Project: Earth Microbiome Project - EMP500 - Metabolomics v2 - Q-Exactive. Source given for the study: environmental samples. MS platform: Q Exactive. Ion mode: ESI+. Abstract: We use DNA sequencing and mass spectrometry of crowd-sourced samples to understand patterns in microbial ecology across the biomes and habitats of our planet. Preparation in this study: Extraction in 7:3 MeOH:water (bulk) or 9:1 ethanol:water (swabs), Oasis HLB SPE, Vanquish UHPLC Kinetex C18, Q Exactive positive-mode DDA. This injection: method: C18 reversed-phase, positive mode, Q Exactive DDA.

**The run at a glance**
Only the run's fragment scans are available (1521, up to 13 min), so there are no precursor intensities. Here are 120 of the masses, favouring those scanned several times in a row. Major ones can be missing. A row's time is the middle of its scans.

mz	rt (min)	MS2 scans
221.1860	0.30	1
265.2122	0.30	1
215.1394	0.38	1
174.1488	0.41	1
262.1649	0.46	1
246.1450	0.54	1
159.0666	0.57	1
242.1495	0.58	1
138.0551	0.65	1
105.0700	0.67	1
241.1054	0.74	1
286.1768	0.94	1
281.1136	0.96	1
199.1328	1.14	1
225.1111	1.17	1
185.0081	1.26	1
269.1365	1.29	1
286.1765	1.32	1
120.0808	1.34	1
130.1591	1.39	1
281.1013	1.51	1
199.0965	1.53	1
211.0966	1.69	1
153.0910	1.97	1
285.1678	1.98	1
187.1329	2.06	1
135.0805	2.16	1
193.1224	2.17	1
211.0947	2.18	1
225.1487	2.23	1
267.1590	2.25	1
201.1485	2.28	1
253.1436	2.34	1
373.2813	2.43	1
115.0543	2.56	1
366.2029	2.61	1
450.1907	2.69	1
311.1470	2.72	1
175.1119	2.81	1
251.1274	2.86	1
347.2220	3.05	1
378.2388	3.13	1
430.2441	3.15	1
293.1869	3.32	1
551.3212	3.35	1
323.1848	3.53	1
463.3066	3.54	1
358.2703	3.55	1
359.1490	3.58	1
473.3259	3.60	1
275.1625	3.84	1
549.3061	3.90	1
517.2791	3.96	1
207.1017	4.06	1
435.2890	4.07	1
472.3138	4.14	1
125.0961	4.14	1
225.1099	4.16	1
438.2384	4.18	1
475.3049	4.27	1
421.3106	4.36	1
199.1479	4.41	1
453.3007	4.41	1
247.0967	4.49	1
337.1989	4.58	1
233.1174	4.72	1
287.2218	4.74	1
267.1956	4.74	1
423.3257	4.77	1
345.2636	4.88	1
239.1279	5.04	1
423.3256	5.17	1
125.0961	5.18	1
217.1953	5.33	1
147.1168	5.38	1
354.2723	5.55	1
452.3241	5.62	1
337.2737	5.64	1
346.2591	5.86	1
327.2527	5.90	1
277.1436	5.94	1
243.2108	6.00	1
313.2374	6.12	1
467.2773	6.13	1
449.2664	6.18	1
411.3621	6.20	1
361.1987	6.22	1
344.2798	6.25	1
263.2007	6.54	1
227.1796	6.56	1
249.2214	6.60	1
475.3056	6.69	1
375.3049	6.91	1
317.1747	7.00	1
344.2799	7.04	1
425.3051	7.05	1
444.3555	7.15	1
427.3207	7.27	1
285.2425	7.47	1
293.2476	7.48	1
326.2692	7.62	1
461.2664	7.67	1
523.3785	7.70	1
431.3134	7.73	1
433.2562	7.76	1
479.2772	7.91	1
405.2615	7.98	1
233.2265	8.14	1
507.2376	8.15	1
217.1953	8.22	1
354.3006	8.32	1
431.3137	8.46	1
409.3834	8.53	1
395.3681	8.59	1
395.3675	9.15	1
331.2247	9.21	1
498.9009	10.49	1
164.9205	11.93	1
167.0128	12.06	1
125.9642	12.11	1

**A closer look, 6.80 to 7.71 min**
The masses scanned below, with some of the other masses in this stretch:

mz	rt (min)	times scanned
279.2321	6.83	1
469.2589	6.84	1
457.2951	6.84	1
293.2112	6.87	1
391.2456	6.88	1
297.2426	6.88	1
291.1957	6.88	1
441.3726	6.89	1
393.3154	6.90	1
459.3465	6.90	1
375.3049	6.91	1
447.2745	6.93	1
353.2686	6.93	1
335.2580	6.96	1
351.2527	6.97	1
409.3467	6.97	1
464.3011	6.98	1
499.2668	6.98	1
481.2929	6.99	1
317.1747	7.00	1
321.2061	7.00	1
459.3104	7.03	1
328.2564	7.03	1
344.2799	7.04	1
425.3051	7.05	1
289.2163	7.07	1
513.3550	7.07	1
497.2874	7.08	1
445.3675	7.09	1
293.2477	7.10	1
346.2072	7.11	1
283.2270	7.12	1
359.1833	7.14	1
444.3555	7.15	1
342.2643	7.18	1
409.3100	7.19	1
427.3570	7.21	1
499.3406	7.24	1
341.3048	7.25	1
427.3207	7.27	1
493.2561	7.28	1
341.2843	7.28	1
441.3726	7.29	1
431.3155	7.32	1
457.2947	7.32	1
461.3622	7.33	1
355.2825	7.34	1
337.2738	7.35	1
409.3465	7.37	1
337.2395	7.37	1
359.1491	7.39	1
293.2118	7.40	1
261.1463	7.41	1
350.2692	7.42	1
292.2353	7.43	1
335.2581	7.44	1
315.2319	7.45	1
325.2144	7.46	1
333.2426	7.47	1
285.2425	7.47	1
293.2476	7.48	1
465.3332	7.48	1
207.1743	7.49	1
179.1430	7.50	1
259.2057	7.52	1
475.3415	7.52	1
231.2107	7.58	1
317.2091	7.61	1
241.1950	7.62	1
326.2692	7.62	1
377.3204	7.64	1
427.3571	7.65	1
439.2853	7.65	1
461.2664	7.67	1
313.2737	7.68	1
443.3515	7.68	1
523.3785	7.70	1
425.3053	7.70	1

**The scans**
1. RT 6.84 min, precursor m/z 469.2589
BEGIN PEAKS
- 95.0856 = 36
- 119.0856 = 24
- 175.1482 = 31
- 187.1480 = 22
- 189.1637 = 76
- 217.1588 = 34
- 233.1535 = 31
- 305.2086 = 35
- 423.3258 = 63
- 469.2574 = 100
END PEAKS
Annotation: Best ion formula, uncertain: C28H37O6+. This ion alone may not settle the call. (p = 0.75).
Assigned peaks:
  469.2574: C28H37O6+ (precursor)
  233.1535: C15H21O2+
  217.1588: C15H21O+
  189.1637: C14H21+
  187.1480: C14H19+
  175.1482: C13H19+
  119.0856: C9H11+
  95.0856: C7H11+

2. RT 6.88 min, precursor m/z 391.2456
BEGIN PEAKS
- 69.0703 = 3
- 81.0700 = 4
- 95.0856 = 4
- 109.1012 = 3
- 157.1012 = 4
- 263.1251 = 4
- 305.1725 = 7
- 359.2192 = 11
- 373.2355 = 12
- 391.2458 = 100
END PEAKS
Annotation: Best ion formula, uncertain: C21H36NaO5+. (p = 0.80).
Assigned peaks:
  391.2458: C21H36NaO5+ (precursor)
  373.2355: C21H34NaO4+ (loss of H2O)
  359.2192: C20H32NaO4+ (loss of CH4O)
  305.1725: C16H26NaO4+ (loss of C5H10O)
  263.1251: C13H20NaO4+
  157.1012: C12H13+
  109.1012: C8H13+
  95.0856: C7H11+
  81.0700: C6H9+
  69.0703: C5H9+

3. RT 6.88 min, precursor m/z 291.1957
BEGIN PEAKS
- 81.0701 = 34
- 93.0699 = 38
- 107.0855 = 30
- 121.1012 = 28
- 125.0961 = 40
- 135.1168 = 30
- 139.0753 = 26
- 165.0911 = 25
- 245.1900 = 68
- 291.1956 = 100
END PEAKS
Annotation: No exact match. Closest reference: FA 18:3;O ([M+H-H2O]+ 277.2162), shifted by +13.9793 (+O -H2). Ion formula C18H27O3+. The link is tentative.
Assigned peaks:
  291.1956: C18H27O3+ (precursor)
  245.1900: C17H25O+ (loss of CH2O2)
  165.0911: C10H13O2+
  139.0753: C8H11O2+
  125.0961: C8H13O+
  107.0855: C8H11+
  93.0699: C7H9+
  81.0701: C6H9+

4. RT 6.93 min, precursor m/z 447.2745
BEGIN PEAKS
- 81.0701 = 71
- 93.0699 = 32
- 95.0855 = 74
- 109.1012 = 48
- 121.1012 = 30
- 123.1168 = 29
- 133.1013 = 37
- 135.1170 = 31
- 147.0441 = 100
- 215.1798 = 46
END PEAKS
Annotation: Best ion formula, uncertain: C26H39O6+. (p = 0.88).
Assigned peaks:
  215.1798: C16H23+
  147.0441: C9H7O2+
  123.1168: C9H15+
  109.1012: C8H13+
  95.0855: C7H11+
  93.0699: C7H9+
  81.0701: C6H9+

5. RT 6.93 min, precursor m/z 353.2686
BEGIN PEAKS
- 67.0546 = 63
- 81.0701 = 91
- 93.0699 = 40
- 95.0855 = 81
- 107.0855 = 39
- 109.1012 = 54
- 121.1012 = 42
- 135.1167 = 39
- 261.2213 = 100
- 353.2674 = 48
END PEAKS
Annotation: Tentatively the lipid MG 18:3 (C21H36O4, [M+H]+). (p = 0.57).
Assigned peaks:
  353.2674: C21H37O4+ (precursor)
  261.2213: C18H29O+ (loss of C3H8O3)
  109.1012: C8H13+
  107.0855: C8H11+
  95.0855: C7H11+
  93.0699: C7H9+
  81.0701: C6H9+
  67.0546: C5H7+

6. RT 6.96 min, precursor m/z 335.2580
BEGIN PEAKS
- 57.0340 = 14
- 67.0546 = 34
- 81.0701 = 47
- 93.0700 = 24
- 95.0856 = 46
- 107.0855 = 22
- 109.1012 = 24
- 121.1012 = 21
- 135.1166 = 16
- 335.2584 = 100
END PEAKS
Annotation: Comes out with scan 5, and together they fit one molecule, C21H36O4, as [M+H]+ there and [M+H-H2O]+ here. Tentatively the lipid MG 18:3 (C21H36O4, [M+H-H2O]+). (p = 0.68).
Assigned peaks:
  335.2584: C21H35O3+ (precursor)
  109.1012: C8H13+
  107.0855: C8H11+
  95.0856: C7H11+
  93.0700: C7H9+
  81.0701: C6H9+
  67.0546: C5H7+
  57.0340: C3H5O+

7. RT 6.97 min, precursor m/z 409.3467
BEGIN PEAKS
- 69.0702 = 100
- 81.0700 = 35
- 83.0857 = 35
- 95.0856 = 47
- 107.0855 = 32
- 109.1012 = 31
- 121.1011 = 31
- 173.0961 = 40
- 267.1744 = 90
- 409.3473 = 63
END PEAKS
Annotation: Composition C29H45O+; not identified further. This scan alone may not settle the call. (p = 0.97).
Assigned peaks:
  409.3473: C29H45O+ (precursor)
  267.1744: C19H23O+
  173.0961: C12H13O+
  109.1012: C8H13+
  107.0855: C8H11+
  95.0856: C7H11+
  83.0857: C6H11+
  81.0700: C6H9+
  69.0702: C5H9+

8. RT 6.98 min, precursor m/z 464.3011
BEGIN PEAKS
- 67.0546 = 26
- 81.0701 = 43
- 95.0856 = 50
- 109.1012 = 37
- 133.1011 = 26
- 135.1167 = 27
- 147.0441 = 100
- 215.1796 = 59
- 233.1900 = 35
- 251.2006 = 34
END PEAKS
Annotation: Composition C26H42NO6+; not identified further. (p = 1.00).
Assigned peaks:
  251.2006: C16H27O2+
  233.1900: C16H25O+
  215.1796: C16H23+
  147.0441: C9H7O2+
  109.1012: C8H13+
  95.0856: C7H11+
  81.0701: C6H9+
  67.0546: C5H7+

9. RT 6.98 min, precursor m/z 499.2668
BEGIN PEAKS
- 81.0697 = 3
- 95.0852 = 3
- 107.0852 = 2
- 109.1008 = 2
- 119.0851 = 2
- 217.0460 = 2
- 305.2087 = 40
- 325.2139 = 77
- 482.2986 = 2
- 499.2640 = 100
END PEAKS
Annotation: Best ion formula, uncertain: C27H40NaO7+. (p = 0.76).
Assigned peaks:
  499.2640: C27H40NaO7+ (precursor)
  325.2139: C20H30NaO2+
  305.2087: C17H30NaO3+
  95.0852: C7H11+

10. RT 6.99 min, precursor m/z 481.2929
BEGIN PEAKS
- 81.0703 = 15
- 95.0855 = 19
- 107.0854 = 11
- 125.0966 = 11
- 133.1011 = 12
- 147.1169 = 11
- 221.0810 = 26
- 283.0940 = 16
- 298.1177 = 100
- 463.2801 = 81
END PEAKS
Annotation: Best ion formula, uncertain: C28H42NaO5+. This ion alone may not settle the call. (p = 0.88).
Assigned peaks:
  298.1177: C16H19NaO4+•
  283.0940: C15H16NaO4+
  221.0810: C12H13O4+
  125.0966: C8H13O+
  107.0854: C8H11+
  95.0855: C7H11+
  81.0703: C6H9+

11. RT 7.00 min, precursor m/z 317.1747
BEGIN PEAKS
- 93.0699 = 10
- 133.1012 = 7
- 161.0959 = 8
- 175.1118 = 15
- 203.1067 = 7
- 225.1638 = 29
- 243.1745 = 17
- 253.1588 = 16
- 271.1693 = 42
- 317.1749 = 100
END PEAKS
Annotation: Level 3: related to the [M+H]+ ion of Gibberellin A12, C=C1CC23CC1CCC2C1(C)CCCC(C)(C(=O)O)C1C3C(=O)O, with -CH4 (-16.0313 Da). Formula C19H24O4, [M+H]+. Treat the relationship as a lead only.
Assigned peaks:
  317.1749: C19H25O4+ (precursor)
  271.1693: C18H23O2+ (loss of CH2O2)
  253.1588: C18H21O+ (loss of CH2O2 + H2O)
  243.1745: C17H23O+ (loss of C2H2O3)
  225.1638: C17H21+ (loss of C2H4O4)
  203.1067: C13H15O2+
  93.0699: C7H9+

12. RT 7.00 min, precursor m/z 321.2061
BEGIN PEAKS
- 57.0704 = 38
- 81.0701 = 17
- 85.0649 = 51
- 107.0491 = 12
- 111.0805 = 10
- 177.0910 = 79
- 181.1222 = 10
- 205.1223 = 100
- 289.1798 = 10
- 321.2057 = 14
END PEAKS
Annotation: Likely formula C19H28O4 ([M+H]+, ion C19H29O4+). (p = 0.78).
Assigned peaks:
  321.2057: C19H29O4+ (precursor)
  289.1798: C18H25O3+ (loss of CH4O)
  205.1223: C13H17O2+
  181.1222: C11H17O2+
  177.0910: C11H13O2+
  111.0805: C7H11O+
  107.0491: C7H7O+
  85.0649: C5H9O+
  81.0701: C6H9+
  57.0704: C4H9+

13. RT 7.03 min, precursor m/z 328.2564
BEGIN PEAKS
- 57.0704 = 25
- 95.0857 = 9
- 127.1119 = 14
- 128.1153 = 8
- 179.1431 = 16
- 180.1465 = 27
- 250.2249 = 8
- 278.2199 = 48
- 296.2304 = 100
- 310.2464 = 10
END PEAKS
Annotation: Best ion formula, uncertain: C19H35O4+. What was isolated is the M+1 isotope of that ion.

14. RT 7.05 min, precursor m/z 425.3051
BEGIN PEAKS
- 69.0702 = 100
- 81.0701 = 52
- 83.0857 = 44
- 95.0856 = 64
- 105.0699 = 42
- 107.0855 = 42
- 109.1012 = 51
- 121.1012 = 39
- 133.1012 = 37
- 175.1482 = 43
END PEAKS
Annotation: Candidate ion formulas, none certain: C28H41O3+ 0.90. Under C28H41O3+: fragments: 175.1482 C13H19+, 109.1012 C8H13+, 107.0855 C8H11+, 105.0699 C8H9+, 95.0856 C7H11+, 83.0857 C6H11+, 81.0701 C6H9+, 69.0702 C5H9+. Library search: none.

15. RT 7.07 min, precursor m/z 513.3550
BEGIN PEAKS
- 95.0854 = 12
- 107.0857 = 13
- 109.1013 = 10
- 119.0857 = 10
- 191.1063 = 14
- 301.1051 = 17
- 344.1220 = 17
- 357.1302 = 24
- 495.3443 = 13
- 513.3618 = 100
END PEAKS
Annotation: Losses from the precursor: H2O to 495.3443. Small ions: 119.0857 C9H11+, 109.1013 C8H13+, 107.0857 C8H11+, 95.0854 C7H11+. Formula: undetermined. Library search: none.

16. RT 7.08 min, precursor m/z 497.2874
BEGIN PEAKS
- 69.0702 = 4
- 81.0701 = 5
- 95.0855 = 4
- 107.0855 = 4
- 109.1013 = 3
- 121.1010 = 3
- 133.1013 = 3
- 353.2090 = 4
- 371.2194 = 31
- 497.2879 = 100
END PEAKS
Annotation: Likely formula C28H42O6 ([M+Na]+, ion C28H42NaO6+). (p = 0.79).
Assigned peaks:
  497.2879: C28H42NaO6+ (precursor)
  371.2194: C21H32NaO4+
  353.2090: C21H30NaO3+
  109.1013: C8H13+
  107.0855: C8H11+
  95.0855: C7H11+
  81.0701: C6H9+
  69.0702: C5H9+

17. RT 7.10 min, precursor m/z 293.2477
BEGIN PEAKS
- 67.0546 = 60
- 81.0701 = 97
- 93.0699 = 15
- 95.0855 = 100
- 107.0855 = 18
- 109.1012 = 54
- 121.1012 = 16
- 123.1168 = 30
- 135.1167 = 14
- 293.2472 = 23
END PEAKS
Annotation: Tentatively the lipid FA 18:3 methyl ester (C19H32O2, [M+H]+). (p = 0.59).
Assigned peaks:
  293.2472: C19H33O2+ (precursor)
  123.1168: C9H15+
  109.1012: C8H13+
  107.0855: C8H11+
  95.0855: C7H11+
  93.0699: C7H9+
  81.0701: C6H9+
  67.0546: C5H7+

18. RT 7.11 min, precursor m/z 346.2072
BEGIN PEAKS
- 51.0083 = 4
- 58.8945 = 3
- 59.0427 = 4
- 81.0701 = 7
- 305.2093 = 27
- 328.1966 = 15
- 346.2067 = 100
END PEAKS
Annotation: Likely formula C19H30O4 ([M+Na]+, ion C19H30NaO4+). What was isolated is the M+1 isotope of that ion. (p = 0.78)

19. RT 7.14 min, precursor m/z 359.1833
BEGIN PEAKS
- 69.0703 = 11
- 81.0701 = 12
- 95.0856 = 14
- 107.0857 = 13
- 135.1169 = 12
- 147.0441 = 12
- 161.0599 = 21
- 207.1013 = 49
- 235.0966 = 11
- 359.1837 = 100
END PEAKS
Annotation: Composition C19H28NaO5+; not identified further. This ion alone may not settle the call. (p = 0.95).
Assigned peaks:
  359.1837: C19H28NaO5+ (precursor)
  235.0966: C13H15O4+
  207.1013: C12H15O3+
  161.0599: C10H9O2+
  147.0441: C9H7O2+
  107.0857: C8H11+
  95.0856: C7H11+
  81.0701: C6H9+
  69.0703: C5H9+

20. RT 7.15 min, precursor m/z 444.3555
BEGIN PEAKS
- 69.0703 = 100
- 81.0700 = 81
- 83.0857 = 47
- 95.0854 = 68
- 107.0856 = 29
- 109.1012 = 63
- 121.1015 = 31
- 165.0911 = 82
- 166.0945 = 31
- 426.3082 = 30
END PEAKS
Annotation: Composition C29H47O3+; not identified further. (p = 0.98) Likely class: Prenol lipids. What was isolated is the M+1 isotope of that ion.

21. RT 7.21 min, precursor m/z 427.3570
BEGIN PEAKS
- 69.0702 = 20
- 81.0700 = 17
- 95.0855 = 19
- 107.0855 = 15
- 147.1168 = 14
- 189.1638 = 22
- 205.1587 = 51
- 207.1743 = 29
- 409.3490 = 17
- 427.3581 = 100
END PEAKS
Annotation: Level 3: related to the [M+H-H2O]+ ion of Protopanaxadiol, CC(C)=CCCC(C)(O)C1CCC2(C)C1C(O)CC1C3(C)CCC(O)C(C)(C)C3CCC12C, with -CH4 (-16.0313 Da). That gives C29H47O2+. The formula is firmer than the structure.
Assigned peaks:
  427.3581: C29H47O2+ (precursor)
  207.1743: C14H23O+
  205.1587: C14H21O+
  189.1638: C14H21+
  107.0855: C8H11+
  95.0855: C7H11+
  81.0700: C6H9+
  69.0702: C5H9+

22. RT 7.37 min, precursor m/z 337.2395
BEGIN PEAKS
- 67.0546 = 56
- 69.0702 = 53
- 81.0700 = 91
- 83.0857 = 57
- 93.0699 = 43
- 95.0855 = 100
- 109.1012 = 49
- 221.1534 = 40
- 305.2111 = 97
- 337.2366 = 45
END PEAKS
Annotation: Best ion formula, uncertain: C20H33O4+. (p = 0.80).
Assigned peaks:
  337.2366: C20H33O4+ (precursor)
  305.2111: C19H29O3+ (loss of CH4O)
  221.1534: C14H21O2+
  109.1012: C8H13+
  95.0855: C7H11+
  93.0699: C7H9+
  83.0857: C6H11+
  81.0700: C6H9+
  69.0702: C5H9+
  67.0546: C5H7+

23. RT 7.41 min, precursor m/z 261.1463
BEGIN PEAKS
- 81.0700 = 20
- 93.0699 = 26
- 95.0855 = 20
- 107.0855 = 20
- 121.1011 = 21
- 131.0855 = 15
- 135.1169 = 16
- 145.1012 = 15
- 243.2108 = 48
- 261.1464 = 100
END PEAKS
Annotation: Best ion formula, uncertain: C14H22NaO3+. (p = 0.54).
Assigned peaks:
  261.1464: C14H22NaO3+ (precursor)
  107.0855: C8H11+
  95.0855: C7H11+
  93.0699: C7H9+
  81.0700: C6H9+

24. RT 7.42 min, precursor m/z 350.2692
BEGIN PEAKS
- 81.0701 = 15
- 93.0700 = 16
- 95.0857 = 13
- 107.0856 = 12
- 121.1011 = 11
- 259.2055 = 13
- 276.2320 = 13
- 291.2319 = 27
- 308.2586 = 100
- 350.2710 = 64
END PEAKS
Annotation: Composition C21H36NO3+; not identified further. (p = 1.00).
Assigned peaks:
  350.2710: C21H36NO3+ (precursor)
  308.2586: C19H34NO2+ (loss of C2H2O)
  291.2319: C19H31O2+ (loss of C2H5NO)
  276.2320: C18H30NO+ (loss of C3H6O2)
  259.2055: C18H27O+ (loss of C3H9NO2)
  107.0856: C8H11+
  95.0857: C7H11+
  93.0700: C7H9+
  81.0701: C6H9+

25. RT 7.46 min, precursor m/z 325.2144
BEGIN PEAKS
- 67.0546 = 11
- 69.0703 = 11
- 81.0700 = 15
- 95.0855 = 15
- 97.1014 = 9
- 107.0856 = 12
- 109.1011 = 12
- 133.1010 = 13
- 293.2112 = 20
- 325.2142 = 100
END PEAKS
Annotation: Small ions: 109.1011 C8H13+, 107.0856 C8H11+, 97.1014 C7H13+, 95.0855 C7H11+, 81.0700 C6H9+, 69.0703 C5H9+, 67.0546 C5H7+. Formula: undetermined. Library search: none.

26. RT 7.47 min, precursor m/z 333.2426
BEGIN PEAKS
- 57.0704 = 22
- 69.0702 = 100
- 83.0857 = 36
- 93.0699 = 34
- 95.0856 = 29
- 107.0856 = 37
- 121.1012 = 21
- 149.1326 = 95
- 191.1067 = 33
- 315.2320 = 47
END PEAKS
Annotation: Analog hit: FA 18:4 | [M+H]+ | delta +56.0262 | +C3H4O. So [M+H]+ of C21H32O3. The scaffold is a hypothesis.
Assigned peaks:
  315.2320: C21H31O2+ (loss of H2O)
  191.1067: C12H15O2+
  149.1326: C11H17+
  107.0856: C8H11+
  95.0856: C7H11+
  93.0699: C7H9+
  83.0857: C6H11+
  69.0702: C5H9+
  57.0704: C4H9+

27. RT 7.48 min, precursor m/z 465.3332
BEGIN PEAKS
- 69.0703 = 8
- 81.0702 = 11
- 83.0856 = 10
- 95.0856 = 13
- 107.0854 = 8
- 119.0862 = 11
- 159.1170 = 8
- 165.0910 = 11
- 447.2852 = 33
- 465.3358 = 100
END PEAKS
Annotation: Best ion formula, uncertain: C29H46NaO3+. This ion alone may not settle the call. (p = 0.85).
Assigned peaks:
  465.3358: C29H46NaO3+ (precursor)
  165.0910: C10H13O2+
  119.0862: C9H11+
  107.0854: C8H11+
  95.0856: C7H11+
  83.0856: C6H11+
  81.0702: C6H9+
  69.0703: C5H9+

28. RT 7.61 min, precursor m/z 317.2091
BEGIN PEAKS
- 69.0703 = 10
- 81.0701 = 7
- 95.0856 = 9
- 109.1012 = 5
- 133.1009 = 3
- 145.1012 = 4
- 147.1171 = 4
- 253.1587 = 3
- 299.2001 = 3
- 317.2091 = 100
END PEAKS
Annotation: Composition C18H30NaO3+; not identified further. This ion alone may not settle the call. (p = 0.92).
Assigned peaks:
  317.2091: C18H30NaO3+ (precursor)
  109.1012: C8H13+
  95.0856: C7H11+
  81.0701: C6H9+
  69.0703: C5H9+

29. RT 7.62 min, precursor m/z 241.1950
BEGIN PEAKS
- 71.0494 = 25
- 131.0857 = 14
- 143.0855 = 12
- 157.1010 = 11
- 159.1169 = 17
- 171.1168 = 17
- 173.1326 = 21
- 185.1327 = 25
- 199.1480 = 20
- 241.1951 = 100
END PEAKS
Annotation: Best ion formula, uncertain: C18H25+. (p = 0.80).
Assigned peaks:
  241.1951: C18H25+ (precursor)
  199.1480: C15H19+ (loss of C3H6)
  185.1327: C14H17+ (loss of C4H8)
  171.1168: C13H15+ (loss of C5H10)
  157.1010: C12H13+ (loss of C6H12)
  143.0855: C11H11+ (loss of C7H14)

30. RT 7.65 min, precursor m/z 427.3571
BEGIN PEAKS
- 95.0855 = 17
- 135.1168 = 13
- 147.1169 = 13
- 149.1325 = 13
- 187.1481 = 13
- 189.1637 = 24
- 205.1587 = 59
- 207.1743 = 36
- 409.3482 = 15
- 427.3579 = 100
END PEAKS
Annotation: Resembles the [M+H-H2O]+ spectrum of Protopanaxadiol (CC(C)=CCCC(C)(O)C1CCC2(C)C1C(O)CC1C3(C)CCC(O)C(C)(C)C3CCC12C, m/z 443.3884); the precursor differs by -CH4. That gives C29H47O2+. The link is tentative.
Assigned peaks:
  427.3579: C29H47O2+ (precursor)
  207.1743: C14H23O+
  205.1587: C14H21O+
  189.1637: C14H21+
  187.1481: C14H19+
  149.1325: C11H17+
  95.0855: C7H11+

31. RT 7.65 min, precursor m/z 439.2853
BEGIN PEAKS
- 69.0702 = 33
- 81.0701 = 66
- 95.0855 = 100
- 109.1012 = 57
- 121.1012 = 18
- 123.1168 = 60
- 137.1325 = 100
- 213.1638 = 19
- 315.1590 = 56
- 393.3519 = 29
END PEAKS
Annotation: Best ion formula, uncertain: C28H39O4+. This scan alone may not settle the call. (p = 0.73).
Assigned peaks:
  315.1590: C19H23O4+
  213.1638: C16H21+
  137.1325: C10H17+
  123.1168: C9H15+
  109.1012: C8H13+
  95.0855: C7H11+
  81.0701: C6H9+
  69.0702: C5H9+

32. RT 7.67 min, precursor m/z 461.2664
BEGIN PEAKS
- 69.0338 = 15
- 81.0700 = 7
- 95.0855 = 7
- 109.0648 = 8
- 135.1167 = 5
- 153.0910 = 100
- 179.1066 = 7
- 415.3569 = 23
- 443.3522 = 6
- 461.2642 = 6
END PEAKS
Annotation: Small ions: 153.0910 C9H13O2+, 109.0648 C7H9O+, 95.0855 C7H11+, 81.0700 C6H9+, 69.0338 C4H5O+. Candidate ion formulas, none certain: C23H42O7P+ 0.49. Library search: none.

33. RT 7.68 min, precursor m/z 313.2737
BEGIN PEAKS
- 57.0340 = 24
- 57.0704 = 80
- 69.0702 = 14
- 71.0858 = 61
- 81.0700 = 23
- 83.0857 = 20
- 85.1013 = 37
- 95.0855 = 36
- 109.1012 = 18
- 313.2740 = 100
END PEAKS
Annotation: Probably MG 16:0, C19H38O4, as [M+H-H2O]+. (p = 0.84).
Assigned peaks:
  313.2740: C19H37O3+ (precursor)
  109.1012: C8H13+
  95.0855: C7H11+
  85.1013: C6H13+
  83.0857: C6H11+
  81.0700: C6H9+
  71.0858: C5H11+
  69.0702: C5H9+
  57.0704: C4H9+
  57.0340: C3H5O+

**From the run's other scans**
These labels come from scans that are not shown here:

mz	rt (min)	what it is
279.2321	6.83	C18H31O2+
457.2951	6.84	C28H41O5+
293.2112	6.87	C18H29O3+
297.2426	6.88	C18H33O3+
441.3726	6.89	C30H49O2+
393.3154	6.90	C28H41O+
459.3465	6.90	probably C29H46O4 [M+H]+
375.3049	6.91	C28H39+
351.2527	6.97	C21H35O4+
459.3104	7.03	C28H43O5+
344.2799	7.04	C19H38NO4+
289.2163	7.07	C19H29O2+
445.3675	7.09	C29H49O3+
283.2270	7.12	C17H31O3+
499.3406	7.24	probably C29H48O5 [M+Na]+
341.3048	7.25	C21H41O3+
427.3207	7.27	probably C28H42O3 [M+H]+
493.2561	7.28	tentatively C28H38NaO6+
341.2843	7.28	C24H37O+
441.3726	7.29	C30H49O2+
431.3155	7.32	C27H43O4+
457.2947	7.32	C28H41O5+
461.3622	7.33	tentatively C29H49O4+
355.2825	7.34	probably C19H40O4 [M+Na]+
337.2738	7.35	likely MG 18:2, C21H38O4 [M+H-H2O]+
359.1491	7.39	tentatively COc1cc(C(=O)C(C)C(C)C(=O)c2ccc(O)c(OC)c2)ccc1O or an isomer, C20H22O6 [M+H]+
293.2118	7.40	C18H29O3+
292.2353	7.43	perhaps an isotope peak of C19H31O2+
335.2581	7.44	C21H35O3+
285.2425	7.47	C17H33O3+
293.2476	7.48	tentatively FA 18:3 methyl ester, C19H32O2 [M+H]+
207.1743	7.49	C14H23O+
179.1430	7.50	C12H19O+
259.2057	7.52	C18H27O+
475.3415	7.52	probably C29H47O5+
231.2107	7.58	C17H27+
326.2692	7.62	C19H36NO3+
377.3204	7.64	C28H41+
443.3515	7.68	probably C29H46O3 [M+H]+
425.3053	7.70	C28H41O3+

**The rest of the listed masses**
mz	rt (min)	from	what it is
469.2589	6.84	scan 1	tentatively C28H37O6+
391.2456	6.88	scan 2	tentatively C21H36NaO5+
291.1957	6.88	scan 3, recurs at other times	C18H27O3+ (perhaps background, or a peak's tail)
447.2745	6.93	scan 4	tentatively C26H39O6+
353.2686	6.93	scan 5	tentatively MG 18:3, C21H36O4 [M+H]+
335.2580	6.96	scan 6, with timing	probably [M+H-H2O]+ of the molecule that gives 353.2686 (tentatively MG 18:3)
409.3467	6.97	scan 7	probably C29H45O+
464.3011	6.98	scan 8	C26H42NO6+
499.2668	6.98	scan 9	tentatively C27H40NaO7+
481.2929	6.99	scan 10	tentatively C28H42NaO5+
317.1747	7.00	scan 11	probably C19H24O4 [M+H]+
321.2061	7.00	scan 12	probably C19H28O4 [M+H]+
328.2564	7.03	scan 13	perhaps an isotope peak of C19H35O4+
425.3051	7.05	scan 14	not assigned
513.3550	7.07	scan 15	not assigned
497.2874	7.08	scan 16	probably C28H42O6 [M+Na]+
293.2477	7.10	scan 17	tentatively FA 18:3 methyl ester, C19H32O2 [M+H]+
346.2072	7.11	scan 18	perhaps an isotope peak of C19H30NaO4+
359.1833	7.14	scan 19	probably C19H28NaO5+
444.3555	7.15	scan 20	perhaps an isotope peak of C29H47O3+
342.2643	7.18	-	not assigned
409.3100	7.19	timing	probably [M+H-H2O]+ of the molecule that gives 427.3207 (C28H42O3)
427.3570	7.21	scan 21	C29H47O2+
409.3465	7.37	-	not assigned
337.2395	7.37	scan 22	tentatively C20H33O4+
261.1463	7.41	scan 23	tentatively C14H22NaO3+
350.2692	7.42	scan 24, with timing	probably [M+NH4]+ of the molecule that gives 333.2426 (C21H32O3)
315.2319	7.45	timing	probably [M+H-H2O]+ of the molecule that gives 333.2426 (C21H32O3)
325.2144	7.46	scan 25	not assigned
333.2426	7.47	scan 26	probably C21H32O3 [M+H]+
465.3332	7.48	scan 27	tentatively C29H46NaO3+
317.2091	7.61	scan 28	probably C18H30NaO3+
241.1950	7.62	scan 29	tentatively C18H25+
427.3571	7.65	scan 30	C29H47O2+
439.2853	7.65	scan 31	tentatively C28H39O4+
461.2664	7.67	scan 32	not assigned
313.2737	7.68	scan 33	likely MG 16:0, C19H38O4 [M+H-H2O]+
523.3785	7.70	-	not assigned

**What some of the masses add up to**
- At 6.93 min, 2 masses probably come from one molecule, tentatively MG 18:3 (C21H36O4): 353.2686 [M+H]+ and 335.2580 [M+H-H2O]+.
- At 7.27 min, 2 masses probably come from one molecule, C28H42O3: 427.3207 [M+H]+ and 409.3100 [M+H-H2O]+.
- At 7.47 min, 3 masses probably come from one molecule, C21H32O3: 333.2426 [M+H]+, 350.2692 [M+NH4]+ and 315.2319 [M+H-H2O]+.